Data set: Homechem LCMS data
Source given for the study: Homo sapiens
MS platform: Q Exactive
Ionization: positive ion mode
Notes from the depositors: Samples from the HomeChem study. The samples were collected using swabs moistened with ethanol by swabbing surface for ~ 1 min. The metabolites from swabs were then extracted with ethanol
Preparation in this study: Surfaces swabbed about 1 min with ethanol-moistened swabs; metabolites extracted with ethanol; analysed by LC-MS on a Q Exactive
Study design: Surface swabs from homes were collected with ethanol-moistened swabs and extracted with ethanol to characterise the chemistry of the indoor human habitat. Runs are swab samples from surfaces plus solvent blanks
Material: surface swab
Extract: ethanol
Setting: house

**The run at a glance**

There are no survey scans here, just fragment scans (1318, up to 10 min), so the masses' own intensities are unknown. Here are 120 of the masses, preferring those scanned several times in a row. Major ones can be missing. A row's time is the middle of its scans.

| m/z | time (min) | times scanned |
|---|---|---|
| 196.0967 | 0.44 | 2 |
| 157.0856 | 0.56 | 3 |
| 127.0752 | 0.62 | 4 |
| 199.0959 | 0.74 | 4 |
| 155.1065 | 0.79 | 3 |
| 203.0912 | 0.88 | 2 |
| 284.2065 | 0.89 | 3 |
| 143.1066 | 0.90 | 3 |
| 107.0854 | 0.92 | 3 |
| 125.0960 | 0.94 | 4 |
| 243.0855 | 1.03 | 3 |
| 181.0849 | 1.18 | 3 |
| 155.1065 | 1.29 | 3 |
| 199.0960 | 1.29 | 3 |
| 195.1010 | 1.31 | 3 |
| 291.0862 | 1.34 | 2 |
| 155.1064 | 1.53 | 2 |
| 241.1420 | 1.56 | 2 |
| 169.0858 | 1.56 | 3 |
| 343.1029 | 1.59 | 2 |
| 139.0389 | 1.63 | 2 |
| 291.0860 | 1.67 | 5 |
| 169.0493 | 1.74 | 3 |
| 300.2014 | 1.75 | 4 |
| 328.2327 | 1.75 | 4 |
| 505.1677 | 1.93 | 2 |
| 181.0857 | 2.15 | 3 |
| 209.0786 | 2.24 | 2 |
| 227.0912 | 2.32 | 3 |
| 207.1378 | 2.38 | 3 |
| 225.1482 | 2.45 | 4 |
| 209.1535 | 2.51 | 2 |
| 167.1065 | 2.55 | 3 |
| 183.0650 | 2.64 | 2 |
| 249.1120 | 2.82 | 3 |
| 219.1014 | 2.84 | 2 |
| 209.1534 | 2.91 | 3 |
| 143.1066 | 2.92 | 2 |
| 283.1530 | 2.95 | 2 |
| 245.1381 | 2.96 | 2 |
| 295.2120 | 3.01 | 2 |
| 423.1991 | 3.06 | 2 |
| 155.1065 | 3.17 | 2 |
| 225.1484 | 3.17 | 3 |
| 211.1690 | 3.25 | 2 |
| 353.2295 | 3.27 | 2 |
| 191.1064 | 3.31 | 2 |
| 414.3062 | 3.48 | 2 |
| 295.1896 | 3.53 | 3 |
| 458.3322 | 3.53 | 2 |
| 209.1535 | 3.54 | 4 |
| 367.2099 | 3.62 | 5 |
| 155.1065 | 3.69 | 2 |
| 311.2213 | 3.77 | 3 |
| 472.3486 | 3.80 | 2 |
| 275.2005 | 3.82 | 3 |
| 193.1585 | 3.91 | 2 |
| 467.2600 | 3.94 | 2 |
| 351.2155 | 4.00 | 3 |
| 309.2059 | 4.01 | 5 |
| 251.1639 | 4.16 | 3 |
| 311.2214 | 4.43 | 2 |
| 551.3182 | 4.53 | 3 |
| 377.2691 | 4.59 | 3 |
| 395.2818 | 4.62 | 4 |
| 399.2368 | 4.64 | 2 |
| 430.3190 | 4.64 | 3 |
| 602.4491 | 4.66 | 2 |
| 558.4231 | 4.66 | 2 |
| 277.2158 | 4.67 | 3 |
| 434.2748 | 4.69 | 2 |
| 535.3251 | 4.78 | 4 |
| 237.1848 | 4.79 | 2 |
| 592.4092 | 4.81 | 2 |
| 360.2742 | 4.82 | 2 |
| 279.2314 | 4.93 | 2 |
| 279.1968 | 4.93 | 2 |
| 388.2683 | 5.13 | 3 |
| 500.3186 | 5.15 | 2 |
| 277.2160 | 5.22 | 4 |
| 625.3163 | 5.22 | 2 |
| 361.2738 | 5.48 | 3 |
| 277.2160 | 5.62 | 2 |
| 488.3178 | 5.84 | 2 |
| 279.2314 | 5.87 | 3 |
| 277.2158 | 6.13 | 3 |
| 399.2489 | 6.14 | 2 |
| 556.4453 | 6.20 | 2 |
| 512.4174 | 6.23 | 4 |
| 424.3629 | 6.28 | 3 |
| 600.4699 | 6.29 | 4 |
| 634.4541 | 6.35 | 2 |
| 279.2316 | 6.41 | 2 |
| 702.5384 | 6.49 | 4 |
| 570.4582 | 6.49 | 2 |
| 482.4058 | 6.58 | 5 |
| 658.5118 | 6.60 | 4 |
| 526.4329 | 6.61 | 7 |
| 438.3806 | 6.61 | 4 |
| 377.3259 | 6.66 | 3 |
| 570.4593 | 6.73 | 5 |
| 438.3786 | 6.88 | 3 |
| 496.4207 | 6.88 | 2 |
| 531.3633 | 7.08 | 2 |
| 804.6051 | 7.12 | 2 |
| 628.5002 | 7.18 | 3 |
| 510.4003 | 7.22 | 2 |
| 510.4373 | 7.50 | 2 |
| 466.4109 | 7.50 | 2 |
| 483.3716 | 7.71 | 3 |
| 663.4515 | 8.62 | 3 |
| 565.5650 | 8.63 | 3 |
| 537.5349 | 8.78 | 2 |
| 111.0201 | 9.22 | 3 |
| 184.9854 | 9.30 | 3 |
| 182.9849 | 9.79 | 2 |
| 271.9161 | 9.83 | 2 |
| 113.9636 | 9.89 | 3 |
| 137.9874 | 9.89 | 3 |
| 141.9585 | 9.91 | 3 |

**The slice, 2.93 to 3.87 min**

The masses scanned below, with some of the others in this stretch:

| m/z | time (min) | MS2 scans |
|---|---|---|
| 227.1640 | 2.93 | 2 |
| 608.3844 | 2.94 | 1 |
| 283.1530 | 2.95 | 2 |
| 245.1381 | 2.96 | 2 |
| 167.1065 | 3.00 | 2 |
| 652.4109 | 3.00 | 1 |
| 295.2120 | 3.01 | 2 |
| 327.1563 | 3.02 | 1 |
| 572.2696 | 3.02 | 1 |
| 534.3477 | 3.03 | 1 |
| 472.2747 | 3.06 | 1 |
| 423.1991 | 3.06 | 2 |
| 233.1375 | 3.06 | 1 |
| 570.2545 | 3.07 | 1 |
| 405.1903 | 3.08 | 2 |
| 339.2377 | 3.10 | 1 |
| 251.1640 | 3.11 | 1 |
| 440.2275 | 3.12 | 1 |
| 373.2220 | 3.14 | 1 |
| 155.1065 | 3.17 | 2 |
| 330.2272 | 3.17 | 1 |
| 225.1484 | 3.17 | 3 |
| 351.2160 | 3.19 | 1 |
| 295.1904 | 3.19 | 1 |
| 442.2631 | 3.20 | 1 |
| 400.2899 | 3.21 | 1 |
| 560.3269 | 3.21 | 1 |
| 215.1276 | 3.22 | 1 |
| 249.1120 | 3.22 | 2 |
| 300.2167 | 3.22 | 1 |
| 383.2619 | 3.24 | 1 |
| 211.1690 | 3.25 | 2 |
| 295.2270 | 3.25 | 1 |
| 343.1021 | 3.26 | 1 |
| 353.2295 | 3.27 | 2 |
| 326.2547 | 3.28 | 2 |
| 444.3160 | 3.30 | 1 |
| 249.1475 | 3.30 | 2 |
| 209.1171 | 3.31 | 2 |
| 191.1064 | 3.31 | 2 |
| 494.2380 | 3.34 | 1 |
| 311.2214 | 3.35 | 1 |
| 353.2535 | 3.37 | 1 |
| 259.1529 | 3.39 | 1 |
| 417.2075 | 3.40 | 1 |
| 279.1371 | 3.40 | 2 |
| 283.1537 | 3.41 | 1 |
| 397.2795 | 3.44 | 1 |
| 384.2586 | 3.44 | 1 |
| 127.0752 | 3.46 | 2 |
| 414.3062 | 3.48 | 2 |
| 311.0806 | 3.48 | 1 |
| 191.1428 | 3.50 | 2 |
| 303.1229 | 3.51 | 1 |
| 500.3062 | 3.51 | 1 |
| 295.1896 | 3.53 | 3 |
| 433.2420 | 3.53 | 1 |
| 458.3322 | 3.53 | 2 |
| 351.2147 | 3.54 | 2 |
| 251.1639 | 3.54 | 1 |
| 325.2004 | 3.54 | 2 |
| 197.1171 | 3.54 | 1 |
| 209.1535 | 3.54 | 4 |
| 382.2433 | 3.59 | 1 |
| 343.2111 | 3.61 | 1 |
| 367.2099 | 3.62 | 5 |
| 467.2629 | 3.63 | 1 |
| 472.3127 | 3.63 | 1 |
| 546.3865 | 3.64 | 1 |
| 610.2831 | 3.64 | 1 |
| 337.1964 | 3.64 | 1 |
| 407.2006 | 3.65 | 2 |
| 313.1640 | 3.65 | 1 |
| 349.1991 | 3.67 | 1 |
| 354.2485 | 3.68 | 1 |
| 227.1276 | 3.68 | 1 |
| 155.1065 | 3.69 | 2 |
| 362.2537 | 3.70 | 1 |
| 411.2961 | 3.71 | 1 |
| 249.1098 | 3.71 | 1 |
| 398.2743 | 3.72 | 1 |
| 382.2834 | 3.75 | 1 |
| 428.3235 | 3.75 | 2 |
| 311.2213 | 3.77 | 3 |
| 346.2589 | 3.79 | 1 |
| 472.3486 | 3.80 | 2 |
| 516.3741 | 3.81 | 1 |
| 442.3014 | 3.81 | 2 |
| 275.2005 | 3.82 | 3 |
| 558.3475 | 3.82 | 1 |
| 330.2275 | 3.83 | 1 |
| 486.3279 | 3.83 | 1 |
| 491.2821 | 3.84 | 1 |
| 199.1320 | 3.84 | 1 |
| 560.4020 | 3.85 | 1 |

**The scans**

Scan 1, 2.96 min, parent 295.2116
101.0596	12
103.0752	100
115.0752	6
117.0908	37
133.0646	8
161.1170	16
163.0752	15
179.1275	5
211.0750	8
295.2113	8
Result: C14H31O6+; most likely C14H30O6 as [M+H]+. No structure assigned.
Annotated peaks: 295.2113 = C14H31O6+ precursor | 179.1275 = C8H19O4+ | 161.1170 = C8H17O3+ | 133.0646 = C9H9O+ | 117.0908 = C6H13O2+ | 115.0752 = C6H11O2+ | 103.0752 = C5H11O2+ | 101.0596 = C5H9O2+

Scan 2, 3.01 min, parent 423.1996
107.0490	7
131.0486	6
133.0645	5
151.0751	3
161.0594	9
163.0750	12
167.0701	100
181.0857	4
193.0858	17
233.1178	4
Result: [M+H]+ of C22H30O8; best candidate, uncertain: 5,5'-Dimethoxysecoisolariciresinol, COc1cc(CC(CO)C(CO)Cc2cc(OC)c(O)c(OC)c2)cc(OC)c1O.
Annotated peaks: 193.0858 = C11H13O3+ | 167.0701 = C9H11O3+ | 163.0750 = C10H11O2+ | 161.0594 = C10H9O2+ | 133.0645 = C9H9O+ | 131.0486 = C9H7O+ | 107.0490 = C7H7O+
Possible structures for C22H30O8 [M+H]+ (probability): 5,5'-Dimethoxysecoisolariciresinol, COc1cc(CC(CO)C(CO)Cc2cc(OC)c(O)c(OC)c2)cc(OC)c1O 0.56 | COc1cc(CC(O)C(O)CC(O)CCc2cc(OC)c(O)c(OC)c2)ccc1O 0.04 | not listed 0.40

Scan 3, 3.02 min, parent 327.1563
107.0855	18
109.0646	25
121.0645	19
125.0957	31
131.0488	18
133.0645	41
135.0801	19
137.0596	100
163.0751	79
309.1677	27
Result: Tentative formulas, best first: C13H28O7P+, score 0.58. If right, neutral C13H27O7P, [M+H]+. If C13H28O7P+: peaks explained: 163.0751 C10H11O2+, 137.0596 C8H9O2+, 135.0801 C9H11O+, 133.0645 C9H9O+, 131.0488 C9H7O+, 125.0957 C8H13O+, 121.0645 C8H9O+, 109.0646 C7H9O+, 107.0855 C8H11+.

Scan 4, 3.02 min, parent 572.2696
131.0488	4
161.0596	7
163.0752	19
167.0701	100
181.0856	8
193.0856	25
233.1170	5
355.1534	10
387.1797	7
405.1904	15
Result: Tentatively Ssioriside, COc1cc(CC(CO)C(COC2OCC(O)C(O)C2O)Cc2cc(OC)c(O)c(OC)c2)cc(OC)c1O or a related isomer (C27H38O12, [M+NH4]+).
Annotated peaks: 405.1904 = C22H29O7+ | 233.1170 = C14H17O3+ | 193.0856 = C11H13O3+ | 181.0856 = C10H13O3+ | 167.0701 = C9H11O3+ | 163.0752 = C10H11O2+ | 161.0596 = C10H9O2+ | 131.0488 = C9H7O+

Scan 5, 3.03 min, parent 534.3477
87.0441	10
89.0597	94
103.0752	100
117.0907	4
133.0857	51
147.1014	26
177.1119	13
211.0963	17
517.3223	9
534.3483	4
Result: Likely COCCOCCOCCOCCOCCOCCOCCOCCOCCOCCOCCO (C23H48O12, [M+NH4]+). Likely class: Organooxygen compounds.
Annotated peaks: 534.3483 = C23H52NO12+ precursor | 517.3223 = C23H49O12+ loss of NH3 | 211.0963 = C11H15O4+ | 177.1119 = C8H17O4+ | 147.1014 = C7H15O3+ | 133.0857 = C6H13O3+ | 103.0752 = C5H11O2+ | 89.0597 = C4H9O2+ | 87.0441 = C4H7O2+
Possible structures for C23H48O12 [M+NH4]+ (probability): COCCOCCOCCOCCOCCOCCOCCOCCOCCOCCOCCO 0.77 | not listed 0.23

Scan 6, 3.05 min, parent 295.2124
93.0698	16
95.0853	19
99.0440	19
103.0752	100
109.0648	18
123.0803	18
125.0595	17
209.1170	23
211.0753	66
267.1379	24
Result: Tentative composition C14H31O6+. This scan alone may not settle the call.
Annotated peaks: 125.0595 = C7H9O2+ | 123.0803 = C8H11O+ | 109.0648 = C7H9O+ | 103.0752 = C5H11O2+ | 99.0440 = C5H7O2+ | 95.0853 = C7H11+ | 93.0698 = C7H9+

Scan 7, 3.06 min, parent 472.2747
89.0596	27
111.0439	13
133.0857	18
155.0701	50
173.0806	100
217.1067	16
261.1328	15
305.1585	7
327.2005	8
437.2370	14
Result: Tentatively O=C(O)CCCCC(=O)OCCOCCOCCOCCOCCOCCOCCO or a related isomer (C20H38O11, [M+NH4]+).
Annotated peaks: 437.2370 = C20H37O10+ loss of H2O + NH3 | 327.2005 = C14H31O8+ | 217.1067 = C10H17O5+ | 173.0806 = C8H13O4+ | 155.0701 = C8H11O3+ | 133.0857 = C6H13O3+ | 111.0439 = C6H7O2+ | 89.0596 = C4H9O2+
Possible structures for C20H38O11 [M+NH4]+ (probability): O=C(O)CCCCC(=O)OCCOCCOCCOCCOCCOCCOCCO 0.42 | not listed 0.58

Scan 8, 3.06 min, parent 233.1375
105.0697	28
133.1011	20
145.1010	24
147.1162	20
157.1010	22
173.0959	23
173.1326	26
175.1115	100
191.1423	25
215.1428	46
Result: Ion formula C11H21O5+; adduct and structure open. This ion alone may not settle the call.

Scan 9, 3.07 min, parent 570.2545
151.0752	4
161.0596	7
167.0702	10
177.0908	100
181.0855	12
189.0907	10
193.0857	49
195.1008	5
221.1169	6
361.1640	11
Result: Tentatively COc1cc(C2Oc3c(OC)cc(CCCO)cc3C2COC2OC(CO)C(O)C(O)C2O)cc(OC)c1O or a related isomer (C27H36O12, [M+NH4]+). Likely class: 2-arylbenzofuran flavonoids.
Annotated peaks: 361.1640 = C20H25O6+ | 221.1169 = C13H17O3+ | 195.1008 = C11H15O3+ | 193.0857 = C11H13O3+ | 189.0907 = C12H13O2+ | 181.0855 = C10H13O3+ | 177.0908 = C11H13O2+ | 167.0702 = C9H11O3+ | 161.0596 = C10H9O2+ | 151.0752 = C9H11O2+
Possible structures for C27H36O12 [M+NH4]+ (probability): COc1cc(C2Oc3c(OC)cc(CCCO)cc3C2COC2OC(CO)C(O)C(O)C2O)cc(OC)c1O 0.25 | not listed 0.75

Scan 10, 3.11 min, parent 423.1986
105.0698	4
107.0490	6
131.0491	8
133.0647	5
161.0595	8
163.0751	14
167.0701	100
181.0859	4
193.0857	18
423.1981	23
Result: [M+H]+ of C22H30O8; best candidate, uncertain: 5,5'-Dimethoxysecoisolariciresinol, COc1cc(CC(CO)C(CO)Cc2cc(OC)c(O)c(OC)c2)cc(OC)c1O. Likely class: Dibenzylbutane lignans.
Annotated peaks: 423.1981 = C22H31O8+ precursor | 193.0857 = C11H13O3+ | 167.0701 = C9H11O3+ | 163.0751 = C10H11O2+ | 161.0595 = C10H9O2+ | 133.0647 = C9H9O+ | 131.0491 = C9H7O+ | 107.0490 = C7H7O+
Possible structures for C22H30O8 [M+H]+ (probability): 5,5'-Dimethoxysecoisolariciresinol, COc1cc(CC(CO)C(CO)Cc2cc(OC)c(O)c(OC)c2)cc(OC)c1O 0.56 | COc1cc(CC(O)C(O)CC(O)CCc2cc(OC)c(O)c(OC)c2)ccc1O 0.04 | not listed 0.40

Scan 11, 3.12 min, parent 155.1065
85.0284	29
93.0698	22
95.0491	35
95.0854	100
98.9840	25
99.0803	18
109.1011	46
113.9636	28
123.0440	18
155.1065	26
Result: C9H15O2+; most likely C9H14O2 as [M+H]+. No structure assigned.
Annotated peaks: 155.1065 = C9H15O2+ precursor | 109.1011 = C8H13+ loss of CH2O2 | 99.0803 = C6H11O+ loss of C3H4O | 95.0854 = C7H11+ loss of C2H4O2 | 95.0491 = C6H7O+ loss of C3H8O | 93.0698 = C7H9+ loss of C2H6O2 | 85.0284 = C4H5O2+ loss of C5H10

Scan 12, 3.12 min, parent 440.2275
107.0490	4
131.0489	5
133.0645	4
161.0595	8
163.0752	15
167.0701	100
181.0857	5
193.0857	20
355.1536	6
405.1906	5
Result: [M+NH4]+ of C22H30O8; best candidate, uncertain: 5,5'-Dimethoxysecoisolariciresinol, COc1cc(CC(CO)C(CO)Cc2cc(OC)c(O)c(OC)c2)cc(OC)c1O. Likely class: Dibenzylbutane lignans.
Annotated peaks: 405.1906 = C22H29O7+ loss of H2O + NH3 | 355.1536 = C21H23O5+ | 193.0857 = C11H13O3+ | 181.0857 = C10H13O3+ | 167.0701 = C9H11O3+ | 163.0752 = C10H11O2+ | 161.0595 = C10H9O2+ | 131.0489 = C9H7O+ | 107.0490 = C7H7O+
Possible structures for C22H30O8 [M+NH4]+ (probability): 5,5'-Dimethoxysecoisolariciresinol, COc1cc(CC(CO)C(CO)Cc2cc(OC)c(O)c(OC)c2)cc(OC)c1O 0.54 | not listed 0.46

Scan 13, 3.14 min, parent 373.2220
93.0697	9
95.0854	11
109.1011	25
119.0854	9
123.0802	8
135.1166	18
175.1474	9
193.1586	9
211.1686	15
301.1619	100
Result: C19H33O7+; most likely C19H32O7 as [M+H]+. No structure assigned.

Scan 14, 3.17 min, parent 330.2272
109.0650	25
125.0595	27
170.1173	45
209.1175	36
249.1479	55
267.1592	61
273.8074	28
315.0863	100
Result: Ion formula C17H32NO5+; adduct and structure open.
Annotated peaks: 267.1592 = C15H23O4+ | 249.1479 = C15H21O3+ | 170.1173 = C9H16NO2+ | 125.0595 = C7H9O2+ | 109.0650 = C7H9O+

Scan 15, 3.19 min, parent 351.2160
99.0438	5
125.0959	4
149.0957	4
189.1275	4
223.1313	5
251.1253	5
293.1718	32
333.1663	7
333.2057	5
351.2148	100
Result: Ion formula C20H31O5+; adduct and structure open. This scan alone may not settle the call.

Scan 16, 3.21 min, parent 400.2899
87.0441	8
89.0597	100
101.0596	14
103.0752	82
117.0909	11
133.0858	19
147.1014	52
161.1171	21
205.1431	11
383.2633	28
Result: C18H42NO8+; most likely C18H38O8 as [M+NH4]+. No structure assigned. Likely class: Organooxygen compounds.
Annotated peaks: 383.2633 = C18H39O8+ loss of NH3 | 205.1431 = C10H21O4+ | 161.1171 = C8H17O3+ | 147.1014 = C7H15O3+ | 133.0858 = C6H13O3+ | 117.0909 = C6H13O2+ | 103.0752 = C5H11O2+ | 101.0596 = C5H9O2+ | 89.0597 = C4H9O2+ | 87.0441 = C4H7O2+

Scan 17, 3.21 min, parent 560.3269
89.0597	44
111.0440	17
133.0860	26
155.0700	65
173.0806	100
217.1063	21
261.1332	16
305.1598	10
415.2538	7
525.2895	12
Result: Tentatively O=C(O)CCCCC(=O)OCCOCCOCCOCCOCCOCCOCCOCCOCCO or a related isomer (C24H46O13, [M+NH4]+).
Annotated peaks: 525.2895 = C24H45O12+ loss of H2O + NH3 | 415.2538 = C18H39O10+ | 305.1598 = C14H25O7+ | 261.1332 = C12H21O6+ | 217.1063 = C10H17O5+ | 173.0806 = C8H13O4+ | 155.0700 = C8H11O3+ | 133.0860 = C6H13O3+ | 111.0440 = C6H7O2+ | 89.0597 = C4H9O2+
Possible structures for C24H46O13 [M+NH4]+ (probability): O=C(O)CCCCC(=O)OCCOCCOCCOCCOCCOCCOCCOCCOCCO 0.41 | not listed 0.59

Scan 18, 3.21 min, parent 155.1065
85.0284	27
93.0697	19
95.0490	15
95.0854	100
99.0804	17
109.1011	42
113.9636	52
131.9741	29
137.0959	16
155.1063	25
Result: C9H15O2+; most likely C9H14O2 as [M+H]+. No structure assigned.
Annotated peaks: 155.1063 = C9H15O2+ precursor | 137.0959 = C9H13O+ loss of H2O | 109.1011 = C8H13+ loss of CH2O2 | 99.0804 = C6H11O+ loss of C3H4O | 95.0854 = C7H11+ loss of C2H4O2 | 95.0490 = C6H7O+ loss of C3H8O | 93.0697 = C7H9+ loss of C2H6O2 | 85.0284 = C4H5O2+ loss of C5H10
Possible structures for C9H14O2 [M+H]+ (probability): 4-Oxo-2-nonenal, CCCCCC(=O)C=CC=O 0.08 | 5-pentyl-3H-furan-2-one, CCCCCC1=CCC(=O)O1 0.08 | 2-propan-2-ylcyclohexane-1,4-dione, CC(C)C1CC(=O)CCC1=O 0.03 | not listed 0.81

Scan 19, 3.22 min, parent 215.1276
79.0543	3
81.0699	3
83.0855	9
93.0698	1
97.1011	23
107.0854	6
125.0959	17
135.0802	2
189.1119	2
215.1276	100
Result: [M+H]+ of C11H18O4; best candidate, uncertain: Ethylene azelate, O=C1CCCCCCCC(=O)OCCO1.
Annotated peaks: 215.1276 = C11H19O4+ precursor | 189.1119 = C9H17O4+ loss of C2H2 | 135.0802 = C9H11O+ | 125.0959 = C8H13O+ loss of C3H6O3 | 107.0854 = C8H11+ | 97.1011 = C7H13+ | 93.0698 = C7H9+ | 83.0855 = C6H11+ | 81.0699 = C6H9+ | 79.0543 = C6H7+
Possible structures (probability): Ethylene azelate, O=C1CCCCCCCC(=O)OCCO1 as [M+H]+ 0.52 | 9-(2-hydroxyethoxy)-9-oxononanoic acid, O=C(O)CCCCCCCC(=O)OCCO as [M+H-H2O]+ (in silico) 0.05 | not listed 0.43

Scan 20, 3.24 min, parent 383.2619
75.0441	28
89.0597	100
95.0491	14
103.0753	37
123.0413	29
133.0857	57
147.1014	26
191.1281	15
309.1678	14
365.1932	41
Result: Appears at about the same time as scan 16, and together they fit one molecule, C18H38O8, as [M+NH4]+ there and [M+H]+ here. So this ion is probably C18H39O8+.
Annotated peaks: 191.1281 = C9H19O4+ | 147.1014 = C7H15O3+ | 133.0857 = C6H13O3+ | 103.0753 = C5H11O2+ | 95.0491 = C6H7O+ | 89.0597 = C4H9O2+ | 75.0441 = C3H7O2+

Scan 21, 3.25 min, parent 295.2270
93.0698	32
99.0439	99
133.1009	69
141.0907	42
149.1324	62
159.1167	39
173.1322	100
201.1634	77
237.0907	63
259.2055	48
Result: C18H31O3+; most likely C18H30O3 as [M+H]+. No structure assigned.
Annotated peaks: 259.2055 = C18H27O+ loss of 2 H2O | 201.1634 = C15H21+ | 159.1167 = C12H15+ | 149.1324 = C11H17+ | 141.0907 = C8H13O2+ | 133.1009 = C10H13+ | 99.0439 = C5H7O2+ | 93.0698 = C7H9+

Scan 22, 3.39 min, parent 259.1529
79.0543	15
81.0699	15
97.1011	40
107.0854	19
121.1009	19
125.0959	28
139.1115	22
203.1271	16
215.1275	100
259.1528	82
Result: Tentative composition C13H23O5+.
Annotated peaks: 259.1528 = C13H23O5+ precursor | 215.1275 = C11H19O4+ loss of C2H4O | 203.1271 = C10H19O4+ loss of C3H4O | 139.1115 = C9H15O+ | 125.0959 = C8H13O+ | 121.1009 = C9H13+ | 107.0854 = C8H11+ | 97.1011 = C7H13+ | 81.0699 = C6H9+ | 79.0543 = C6H7+
Possible structures for C13H22O5 [M+H]+ (probability): 10-(oxiran-2-ylmethoxy)-10-oxodecanoic acid, O=C(O)CCCCCCCCC(=O)OCC1CO1 0.21 | not listed 0.79

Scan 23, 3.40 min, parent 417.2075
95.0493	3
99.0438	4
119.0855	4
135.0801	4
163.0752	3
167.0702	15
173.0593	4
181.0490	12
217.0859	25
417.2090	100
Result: C18H34NaO9+; most likely C18H34O9 as [M+Na]+. No structure assigned. This ion alone may not settle the call.
Annotated peaks: 417.2090 = C18H34NaO9+ precursor | 217.0859 = C13H13O3+ | 181.0490 = C9H9O4+ | 173.0593 = C11H9O2+ | 167.0702 = C9H11O3+ | 163.0752 = C10H11O2+ | 135.0801 = C9H11O+ | 119.0855 = C9H11+ | 99.0438 = C5H7O2+ | 95.0493 = C6H7O+

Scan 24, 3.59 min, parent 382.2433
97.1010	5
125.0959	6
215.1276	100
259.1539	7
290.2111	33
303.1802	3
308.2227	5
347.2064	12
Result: C17H36NO8+; most likely C17H32O8 as [M+NH4]+. No structure assigned. Some main peaks are unassigned, so the spectrum may be mixed.

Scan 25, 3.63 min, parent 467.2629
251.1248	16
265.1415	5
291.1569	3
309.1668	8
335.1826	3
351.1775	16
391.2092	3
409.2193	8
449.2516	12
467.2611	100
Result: C23H40NaO8+; most likely C23H40O8 as [M+Na]+. No structure assigned. This scan alone may not settle the call.
Annotated peaks: 467.2611 = C23H40NaO8+ precursor | 449.2516 = C23H38NaO7+ loss of H2O | 409.2193 = C20H34NaO7+ loss of C3H6O | 391.2092 = C20H32NaO6+ loss of C3H8O2 | 351.1775 = C17H28NaO6+ | 335.1826 = C17H28NaO5+ | 309.1668 = C15H26NaO5+ | 291.1569 = C15H24NaO4+ | 265.1415 = C13H22NaO4+ | 251.1248 = C12H20NaO4+

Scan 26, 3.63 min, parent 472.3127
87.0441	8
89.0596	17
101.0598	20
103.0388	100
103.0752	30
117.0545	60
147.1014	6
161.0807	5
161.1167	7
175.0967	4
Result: C21H46NO10+; most likely C21H42O10 as [M+NH4]+. No structure assigned. This scan alone may not settle the call.
Annotated peaks: 175.0967 = C8H15O4+ | 161.1167 = C8H17O3+ | 161.0807 = C7H13O4+ | 147.1014 = C7H15O3+ | 117.0545 = C5H9O3+ | 103.0752 = C5H11O2+ | 103.0388 = C4H7O3+ | 101.0598 = C5H9O2+ | 89.0596 = C4H9O2+ | 87.0441 = C4H7O2+

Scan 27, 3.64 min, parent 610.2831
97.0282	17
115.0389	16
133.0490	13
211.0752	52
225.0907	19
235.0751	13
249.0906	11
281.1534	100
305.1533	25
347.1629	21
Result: Tentatively Aceroside III, OCC1(O)COC(OCC2OC(OC3CCCCc4ccc(O)c(c4)Oc4ccc(cc4)CC3)C(O)C(O)C2O)C1O or a related isomer (C30H40O12, [M+NH4]+).
Annotated peaks: 305.1533 = C21H21O2+ | 281.1534 = C19H21O2+ | 249.0906 = C17H13O2+ | 235.0751 = C16H11O2+ | 225.0907 = C15H13O2+ | 211.0752 = C14H11O2+ | 133.0490 = C5H9O4+ | 115.0389 = C5H7O3+ | 97.0282 = C5H5O2+
Possible structures for C30H40O12 [M+NH4]+ (probability): Aceroside III, OCC1(O)COC(OCC2OC(OC3CCCCc4ccc(O)c(c4)Oc4ccc(cc4)CC3)C(O)C(O)C2O)C1O 0.34 | OCC1(O)COC(OCC2OC(OC3CCCCc4ccc(O)c(c4)Oc4cccc(c4)CC3)C(O)C(O)C2O)C1O 0.13 | not listed 0.53

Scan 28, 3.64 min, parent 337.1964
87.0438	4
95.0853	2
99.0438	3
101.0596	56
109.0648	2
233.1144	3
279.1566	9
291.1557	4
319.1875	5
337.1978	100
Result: Tentative formulas, best first: C14H29N2O7+, score 0.51. If right, neutral C14H28N2O7, [M+H]+. If C14H29N2O7+: fragments: 291.1557 C12H23N2O6+, 101.0596 C5H9O2+, 99.0438 C5H7O2+, 87.0438 C4H7O2+.

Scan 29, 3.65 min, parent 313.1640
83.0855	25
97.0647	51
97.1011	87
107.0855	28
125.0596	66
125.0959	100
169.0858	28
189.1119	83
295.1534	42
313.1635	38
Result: Ion formula C16H25O6+; adduct and structure open.
Annotated peaks: 313.1635 = C16H25O6+ precursor | 295.1534 = C16H23O5+ loss of H2O | 189.1119 = C9H17O4+ | 169.0858 = C9H13O3+ | 125.0959 = C8H13O+ | 125.0596 = C7H9O2+ | 107.0855 = C8H11+ | 97.1011 = C7H13+ | 97.0647 = C6H9O+ | 83.0855 = C6H11+

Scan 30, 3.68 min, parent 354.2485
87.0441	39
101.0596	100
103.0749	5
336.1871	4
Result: C16H36NO7+; most likely C16H32O7 as [M+NH4]+. No structure assigned.
Annotated peaks: 103.0749 = C5H11O2+ | 101.0596 = C5H9O2+ | 87.0441 = C4H7O2+

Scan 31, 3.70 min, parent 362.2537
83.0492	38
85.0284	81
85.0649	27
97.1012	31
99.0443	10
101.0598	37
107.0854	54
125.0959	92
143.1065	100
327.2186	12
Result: Ion formula C18H36NO6+; adduct and structure open.
Annotated peaks: 143.1065 = C8H15O2+ | 125.0959 = C8H13O+ | 107.0854 = C8H11+ | 101.0598 = C5H9O2+ | 99.0443 = C5H7O2+ | 97.1012 = C7H13+ | 85.0649 = C5H9O+ | 85.0284 = C4H5O2+ | 83.0492 = C5H7O+

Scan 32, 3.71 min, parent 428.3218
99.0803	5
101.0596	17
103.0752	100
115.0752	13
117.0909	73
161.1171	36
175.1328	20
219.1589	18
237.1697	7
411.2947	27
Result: C20H46NO8+; most likely C20H42O8 as [M+NH4]+. No structure assigned. Likely class: Glycerolipids.
Annotated peaks: 411.2947 = C20H43O8+ loss of NH3 | 237.1697 = C11H25O5+ | 219.1589 = C11H23O4+ | 175.1328 = C9H19O3+ | 161.1171 = C8H17O3+ | 117.0909 = C6H13O2+ | 115.0752 = C6H11O2+ | 103.0752 = C5H11O2+ | 101.0596 = C5H9O2+ | 99.0803 = C6H11O+

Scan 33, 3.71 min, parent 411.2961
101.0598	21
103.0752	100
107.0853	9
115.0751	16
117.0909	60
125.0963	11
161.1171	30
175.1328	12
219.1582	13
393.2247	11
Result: Elutes with scan 32, and the two masses fit one molecule, C20H42O8, as [M+NH4]+ there and [M+H]+ here. That would make the ion C20H43O8+.
Annotated peaks: 219.1582 = C11H23O4+ | 175.1328 = C9H19O3+ | 161.1171 = C8H17O3+ | 125.0963 = C8H13O+ | 117.0909 = C6H13O2+ | 115.0751 = C6H11O2+ | 107.0853 = C8H11+ | 103.0752 = C5H11O2+ | 101.0598 = C5H9O2+
Possible structures for C20H42O8 [M+H]+ (probability): CC(O)COC(C)COC(C)COC(C)COC(C)COC(C)COCCO (in silico) 0.06 | CC(CO)OCC(C)OCC(C)OCC(C)OCC(C)OCC(C)OCCO (in silico) 0.05 | CCOCC(O)COC(C)COC(C)COC(C)COC(C)COC(C)CO 0.03 | not listed 0.86

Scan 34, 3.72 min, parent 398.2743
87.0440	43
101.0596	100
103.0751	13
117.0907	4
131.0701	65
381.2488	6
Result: C18H40NO8+; most likely C18H36O8 as [M+NH4]+. No structure assigned.
Annotated peaks: 381.2488 = C18H37O8+ loss of NH3 | 131.0701 = C6H11O3+ | 117.0907 = C6H13O2+ | 103.0751 = C5H11O2+ | 101.0596 = C5H9O2+ | 87.0440 = C4H7O2+

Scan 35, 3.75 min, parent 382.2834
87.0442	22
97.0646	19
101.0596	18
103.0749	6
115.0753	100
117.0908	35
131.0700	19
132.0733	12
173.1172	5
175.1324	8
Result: Fragments with one fitting formula: 131.0700 C6H11O3+, 117.0908 C6H13O2+, 115.0753 C6H11O2+, 101.0596 C5H9O2+, 97.0646 C6H9O+, 87.0442 C4H7O2+.

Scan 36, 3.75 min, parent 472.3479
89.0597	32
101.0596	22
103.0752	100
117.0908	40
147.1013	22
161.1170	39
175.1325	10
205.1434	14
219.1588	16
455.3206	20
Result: C22H50NO9+; most likely C22H46O9 as [M+NH4]+. No structure assigned. Likely class: Organooxygen compounds.
Annotated peaks: 455.3206 = C22H47O9+ loss of NH3 | 219.1588 = C11H23O4+ | 205.1434 = C10H21O4+ | 175.1325 = C9H19O3+ | 161.1170 = C8H17O3+ | 147.1013 = C7H15O3+ | 117.0908 = C6H13O2+ | 103.0752 = C5H11O2+ | 101.0596 = C5H9O2+ | 89.0597 = C4H9O2+

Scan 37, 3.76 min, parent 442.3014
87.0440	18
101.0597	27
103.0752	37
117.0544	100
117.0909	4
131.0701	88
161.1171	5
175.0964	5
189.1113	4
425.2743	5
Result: C20H44NO9+; most likely C20H40O9 as [M+NH4]+. No structure assigned.
Annotated peaks: 425.2743 = C20H41O9+ loss of NH3 | 189.1113 = C9H17O4+ | 175.0964 = C8H15O4+ | 161.1171 = C8H17O3+ | 131.0701 = C6H11O3+ | 117.0909 = C6H13O2+ | 117.0544 = C5H9O3+ | 103.0752 = C5H11O2+ | 101.0597 = C5H9O2+ | 87.0440 = C4H7O2+

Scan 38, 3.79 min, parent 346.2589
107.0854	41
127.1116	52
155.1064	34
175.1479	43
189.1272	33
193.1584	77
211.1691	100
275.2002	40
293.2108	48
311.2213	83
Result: C18H36NO5+; most likely C18H32O5 as [M+NH4]+. No structure assigned.
Annotated peaks: 311.2213 = C18H31O4+ loss of H2O + NH3 | 293.2108 = C18H29O3+ loss of 2 H2O + NH3 | 275.2002 = C18H27O2+ | 211.1691 = C13H23O2+ | 189.1272 = C13H17O+ | 175.1479 = C13H19+ | 155.1064 = C9H15O2+ | 127.1116 = C8H15O+ | 107.0854 = C8H11+

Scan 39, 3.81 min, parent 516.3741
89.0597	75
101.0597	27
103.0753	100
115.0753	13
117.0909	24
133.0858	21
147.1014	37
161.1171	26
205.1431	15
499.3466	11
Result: C24H54NO10+; most likely C24H50O10 as [M+NH4]+. No structure assigned.
Annotated peaks: 499.3466 = C24H51O10+ loss of NH3 | 205.1431 = C10H21O4+ | 161.1171 = C8H17O3+ | 147.1014 = C7H15O3+ | 133.0858 = C6H13O3+ | 117.0909 = C6H13O2+ | 115.0753 = C6H11O2+ | 103.0753 = C5H11O2+ | 101.0597 = C5H9O2+ | 89.0597 = C4H9O2+

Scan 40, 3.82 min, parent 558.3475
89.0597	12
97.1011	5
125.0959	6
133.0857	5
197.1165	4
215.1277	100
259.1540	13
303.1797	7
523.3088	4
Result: C25H52NO12+; most likely C25H48O12 as [M+NH4]+. No structure assigned.
Annotated peaks: 303.1797 = C15H27O6+ | 259.1540 = C13H23O5+ | 215.1277 = C11H19O4+ | 133.0857 = C6H13O3+ | 125.0959 = C8H13O+ | 97.1011 = C7H13+ | 89.0597 = C4H9O2+
Possible structures for C25H48O12 [M+NH4]+ (probability): O=C(O)CCCCCCCC(=O)OCCOCCOCCOCCOCCOCCOCCOCCO (in silico) 0.13 | O=C(CCCCCCCC(=O)OCCOCCOCCOCCO)OCCOCCOCCOCCO (in silico) 0.09 | not listed 0.78

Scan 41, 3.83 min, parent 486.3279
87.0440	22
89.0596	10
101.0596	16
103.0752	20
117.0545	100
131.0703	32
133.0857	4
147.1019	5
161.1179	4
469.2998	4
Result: C22H48NO10+; most likely C22H44O10 as [M+NH4]+. No structure assigned. Likely class: Carboxylic acids and derivatives.
Annotated peaks: 147.1019 = C7H15O3+ | 133.0857 = C6H13O3+ | 131.0703 = C6H11O3+ | 117.0545 = C5H9O3+ | 103.0752 = C5H11O2+ | 101.0596 = C5H9O2+ | 89.0596 = C4H9O2+ | 87.0440 = C4H7O2+
Possible structures for C22H44O10 [M+NH4]+ (probability): COCCOCCOCCOCCOCCOCCOCCOCCC(=O)OC(C)(C)C 0.16 | CCCCOCCOCCOCCOCCOCCOCCOCCOCCC(=O)OC 0.11 | CCOC(=O)CCOCCOCCOCCOCCOCCOCCOCCOC(C)C 0.05 | not listed 0.68

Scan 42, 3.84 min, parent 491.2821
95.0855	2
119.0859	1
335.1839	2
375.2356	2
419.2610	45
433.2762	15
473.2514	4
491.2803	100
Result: Appears at about the same time as scan 41, and the two masses fit one molecule, C22H44O10, as [M+NH4]+ there and [M+Na]+ here. So this ion is probably C22H44NaO10+.
Annotated peaks: 491.2803 = C22H44NaO10+ precursor | 433.2762 = C20H42NaO8+ loss of C2H2O2 | 419.2610 = C19H40NaO8+ loss of C3H4O2 | 335.1839 = C19H27O5+

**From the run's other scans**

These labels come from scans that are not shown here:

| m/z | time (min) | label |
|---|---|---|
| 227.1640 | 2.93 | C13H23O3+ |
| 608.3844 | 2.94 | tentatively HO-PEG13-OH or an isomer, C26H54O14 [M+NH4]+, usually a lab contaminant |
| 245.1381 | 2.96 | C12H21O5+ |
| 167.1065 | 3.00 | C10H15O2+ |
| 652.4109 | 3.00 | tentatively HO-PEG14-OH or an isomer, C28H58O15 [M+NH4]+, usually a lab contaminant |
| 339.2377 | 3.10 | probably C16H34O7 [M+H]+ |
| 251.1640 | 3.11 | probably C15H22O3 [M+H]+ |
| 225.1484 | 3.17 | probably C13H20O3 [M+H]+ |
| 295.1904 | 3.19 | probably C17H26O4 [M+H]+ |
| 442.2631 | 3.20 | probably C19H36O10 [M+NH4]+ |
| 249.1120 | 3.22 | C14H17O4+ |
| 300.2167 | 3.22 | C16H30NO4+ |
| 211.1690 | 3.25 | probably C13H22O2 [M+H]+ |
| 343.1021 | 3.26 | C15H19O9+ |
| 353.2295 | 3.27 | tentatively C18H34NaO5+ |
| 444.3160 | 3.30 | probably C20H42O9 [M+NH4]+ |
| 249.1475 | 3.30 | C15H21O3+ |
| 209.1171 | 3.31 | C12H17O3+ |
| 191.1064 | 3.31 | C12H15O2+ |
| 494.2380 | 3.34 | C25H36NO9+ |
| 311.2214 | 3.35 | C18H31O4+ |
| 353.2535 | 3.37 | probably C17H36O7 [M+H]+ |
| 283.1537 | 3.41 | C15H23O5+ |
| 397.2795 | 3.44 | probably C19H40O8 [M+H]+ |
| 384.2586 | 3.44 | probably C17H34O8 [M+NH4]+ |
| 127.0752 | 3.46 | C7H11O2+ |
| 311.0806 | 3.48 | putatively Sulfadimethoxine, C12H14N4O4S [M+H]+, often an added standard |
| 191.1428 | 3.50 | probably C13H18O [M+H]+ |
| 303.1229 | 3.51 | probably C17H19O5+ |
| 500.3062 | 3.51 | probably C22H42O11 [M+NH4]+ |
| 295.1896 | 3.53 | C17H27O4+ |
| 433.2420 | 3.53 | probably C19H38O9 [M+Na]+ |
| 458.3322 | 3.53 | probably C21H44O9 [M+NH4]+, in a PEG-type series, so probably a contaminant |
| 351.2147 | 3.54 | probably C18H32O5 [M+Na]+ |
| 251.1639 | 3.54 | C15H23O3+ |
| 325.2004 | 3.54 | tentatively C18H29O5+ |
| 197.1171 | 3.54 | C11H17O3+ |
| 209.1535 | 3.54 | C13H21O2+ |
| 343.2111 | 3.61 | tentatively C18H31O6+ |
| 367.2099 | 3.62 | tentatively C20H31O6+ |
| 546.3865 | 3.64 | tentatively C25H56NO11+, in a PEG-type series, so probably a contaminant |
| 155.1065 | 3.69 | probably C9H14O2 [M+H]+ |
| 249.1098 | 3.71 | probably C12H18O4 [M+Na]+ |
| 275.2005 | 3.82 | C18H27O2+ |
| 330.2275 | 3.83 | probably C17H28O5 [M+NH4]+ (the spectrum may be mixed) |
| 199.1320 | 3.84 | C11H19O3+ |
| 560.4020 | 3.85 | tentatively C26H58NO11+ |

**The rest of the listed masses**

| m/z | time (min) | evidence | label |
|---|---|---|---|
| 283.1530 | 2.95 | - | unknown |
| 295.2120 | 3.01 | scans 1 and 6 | probably C14H30O6 [M+H]+ |
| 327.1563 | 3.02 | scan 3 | unknown |
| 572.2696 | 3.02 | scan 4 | tentatively Ssioriside or an isomer, C27H38O12 [M+NH4]+ |
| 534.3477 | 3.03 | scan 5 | likely COCCOCCOCCOCCOCCOCCOCCOCCOCCOCCOCCO, C23H48O12 [M+NH4]+, usually a lab contaminant |
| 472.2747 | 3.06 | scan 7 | tentatively O=C(O)CCCCC(=O)OCCOCCOCCOCCOCCOCCOCCO or an isomer, C20H38O11 [M+NH4]+, usually a lab contaminant |
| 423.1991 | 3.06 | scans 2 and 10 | tentatively 5,5'-Dimethoxysecoisolariciresinol, C22H30O8 [M+H]+ |
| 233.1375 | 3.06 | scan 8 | probably C11H21O5+ |
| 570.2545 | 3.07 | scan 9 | tentatively COc1cc(C2Oc3c(OC)cc(CCCO)cc3C2COC2OC(CO)C(O)C(O)C2O)cc(OC)c1O or an isomer, C27H36O12 [M+NH4]+ |
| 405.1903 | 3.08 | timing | probably [M+H-H2O]+ of the molecule that gives 440.2275 (tentatively 5,5'-Dimethoxysecoisolariciresinol) |
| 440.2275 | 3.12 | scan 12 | tentatively 5,5'-Dimethoxysecoisolariciresinol, C22H30O8 [M+NH4]+ |
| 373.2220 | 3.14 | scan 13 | probably C19H32O7 [M+H]+ |
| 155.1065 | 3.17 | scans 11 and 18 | probably C9H14O2 [M+H]+ |
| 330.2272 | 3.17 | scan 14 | C17H32NO5+ |
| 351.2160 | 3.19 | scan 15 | probably C20H31O5+ |
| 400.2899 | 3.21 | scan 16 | probably C18H38O8 [M+NH4]+ |
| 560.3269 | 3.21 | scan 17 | tentatively O=C(O)CCCCC(=O)OCCOCCOCCOCCOCCOCCOCCOCCOCCO or an isomer, C24H46O13 [M+NH4]+, usually a lab contaminant |
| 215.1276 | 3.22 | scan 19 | tentatively Ethylene azelate, C11H18O4 [M+H]+, usually a lab contaminant |
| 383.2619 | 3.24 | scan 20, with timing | probably [M+H]+ of the molecule that gives 400.2899 (C18H38O8) |
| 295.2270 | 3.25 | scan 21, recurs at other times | probably C18H30O3 [M+H]+ (perhaps background, or a peak's tail) |
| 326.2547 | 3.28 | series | likely an ethoxylated polymer, one of a series 44.026 Da apart in neutral mass |
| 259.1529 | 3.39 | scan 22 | tentatively C13H23O5+ |
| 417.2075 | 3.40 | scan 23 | probably C18H34O9 [M+Na]+ |
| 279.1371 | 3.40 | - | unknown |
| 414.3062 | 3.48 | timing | probably [M+NH4]+ of the molecule that gives 397.2795 (C19H40O8) |
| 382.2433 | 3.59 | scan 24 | probably C17H32O8 [M+NH4]+ (the spectrum may be mixed) |
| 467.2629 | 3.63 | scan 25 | probably C23H40O8 [M+Na]+ |
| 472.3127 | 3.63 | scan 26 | probably C21H42O10 [M+NH4]+ |
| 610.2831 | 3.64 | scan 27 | tentatively Aceroside III or an isomer, C30H40O12 [M+NH4]+ |
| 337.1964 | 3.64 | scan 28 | unknown |
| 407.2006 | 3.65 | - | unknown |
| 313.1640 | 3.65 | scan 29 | C16H25O6+ |
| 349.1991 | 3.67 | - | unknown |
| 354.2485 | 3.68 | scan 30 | probably C16H32O7 [M+NH4]+ |
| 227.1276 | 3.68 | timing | probably [M+H]+ of the molecule that gives 249.1098 (C12H18O4) |
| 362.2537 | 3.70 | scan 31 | C18H36NO6+ |
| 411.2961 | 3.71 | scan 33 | probably C20H42O8 [M+H]+ |
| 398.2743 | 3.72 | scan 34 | probably C18H36O8 [M+NH4]+ |
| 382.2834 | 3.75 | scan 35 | unknown |
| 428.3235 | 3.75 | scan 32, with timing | probably [M+NH4]+ of the molecule that gives 411.2961 (C20H42O8) |
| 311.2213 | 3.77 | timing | probably [M+H-H2O]+ of the molecule that gives 346.2589 (C18H32O5) |
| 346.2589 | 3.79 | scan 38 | probably C18H32O5 [M+NH4]+ |
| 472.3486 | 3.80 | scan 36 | probably C22H46O9 [M+NH4]+ |
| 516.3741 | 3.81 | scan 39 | probably C24H50O10 [M+NH4]+ |
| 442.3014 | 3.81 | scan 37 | probably C20H40O9 [M+NH4]+ |
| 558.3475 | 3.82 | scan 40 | probably C25H48O12 [M+NH4]+ |
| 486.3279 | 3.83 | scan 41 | probably C22H44O10 [M+NH4]+ |
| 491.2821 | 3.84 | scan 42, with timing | probably [M+Na]+ of the molecule that gives 486.3279 (C22H44O10) |

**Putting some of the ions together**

- At 3.12 min, 2 masses probably come from one molecule, tentatively 5,5'-Dimethoxysecoisolariciresinol (C22H30O8): 440.2275 [M+NH4]+ and 405.1903 [M+H-H2O]+.
- At 3.21 min, 2 masses probably come from one molecule, C18H38O8: 400.2899 [M+NH4]+ and 383.2619 [M+H]+.
- At 3.44 min, 2 masses probably come from one molecule, C19H40O8: 397.2795 [M+H]+ and 414.3062 [M+NH4]+.
- At 3.71 min, 2 masses probably come from one molecule, C20H42O8: 411.2961 [M+H]+ and 428.3235 [M+NH4]+.
- At 3.71 min, 2 masses probably come from one molecule, C12H18O4: 249.1098 [M+Na]+ and 227.1276 [M+H]+.
- At 3.79 min, 2 masses probably come from one molecule, C18H32O5: 346.2589 [M+NH4]+ and 311.2213 [M+H-H2O]+.
- At 3.83 min, 2 masses probably come from one molecule, C22H44O10: 486.3279 [M+NH4]+ and 491.2821 [M+Na]+.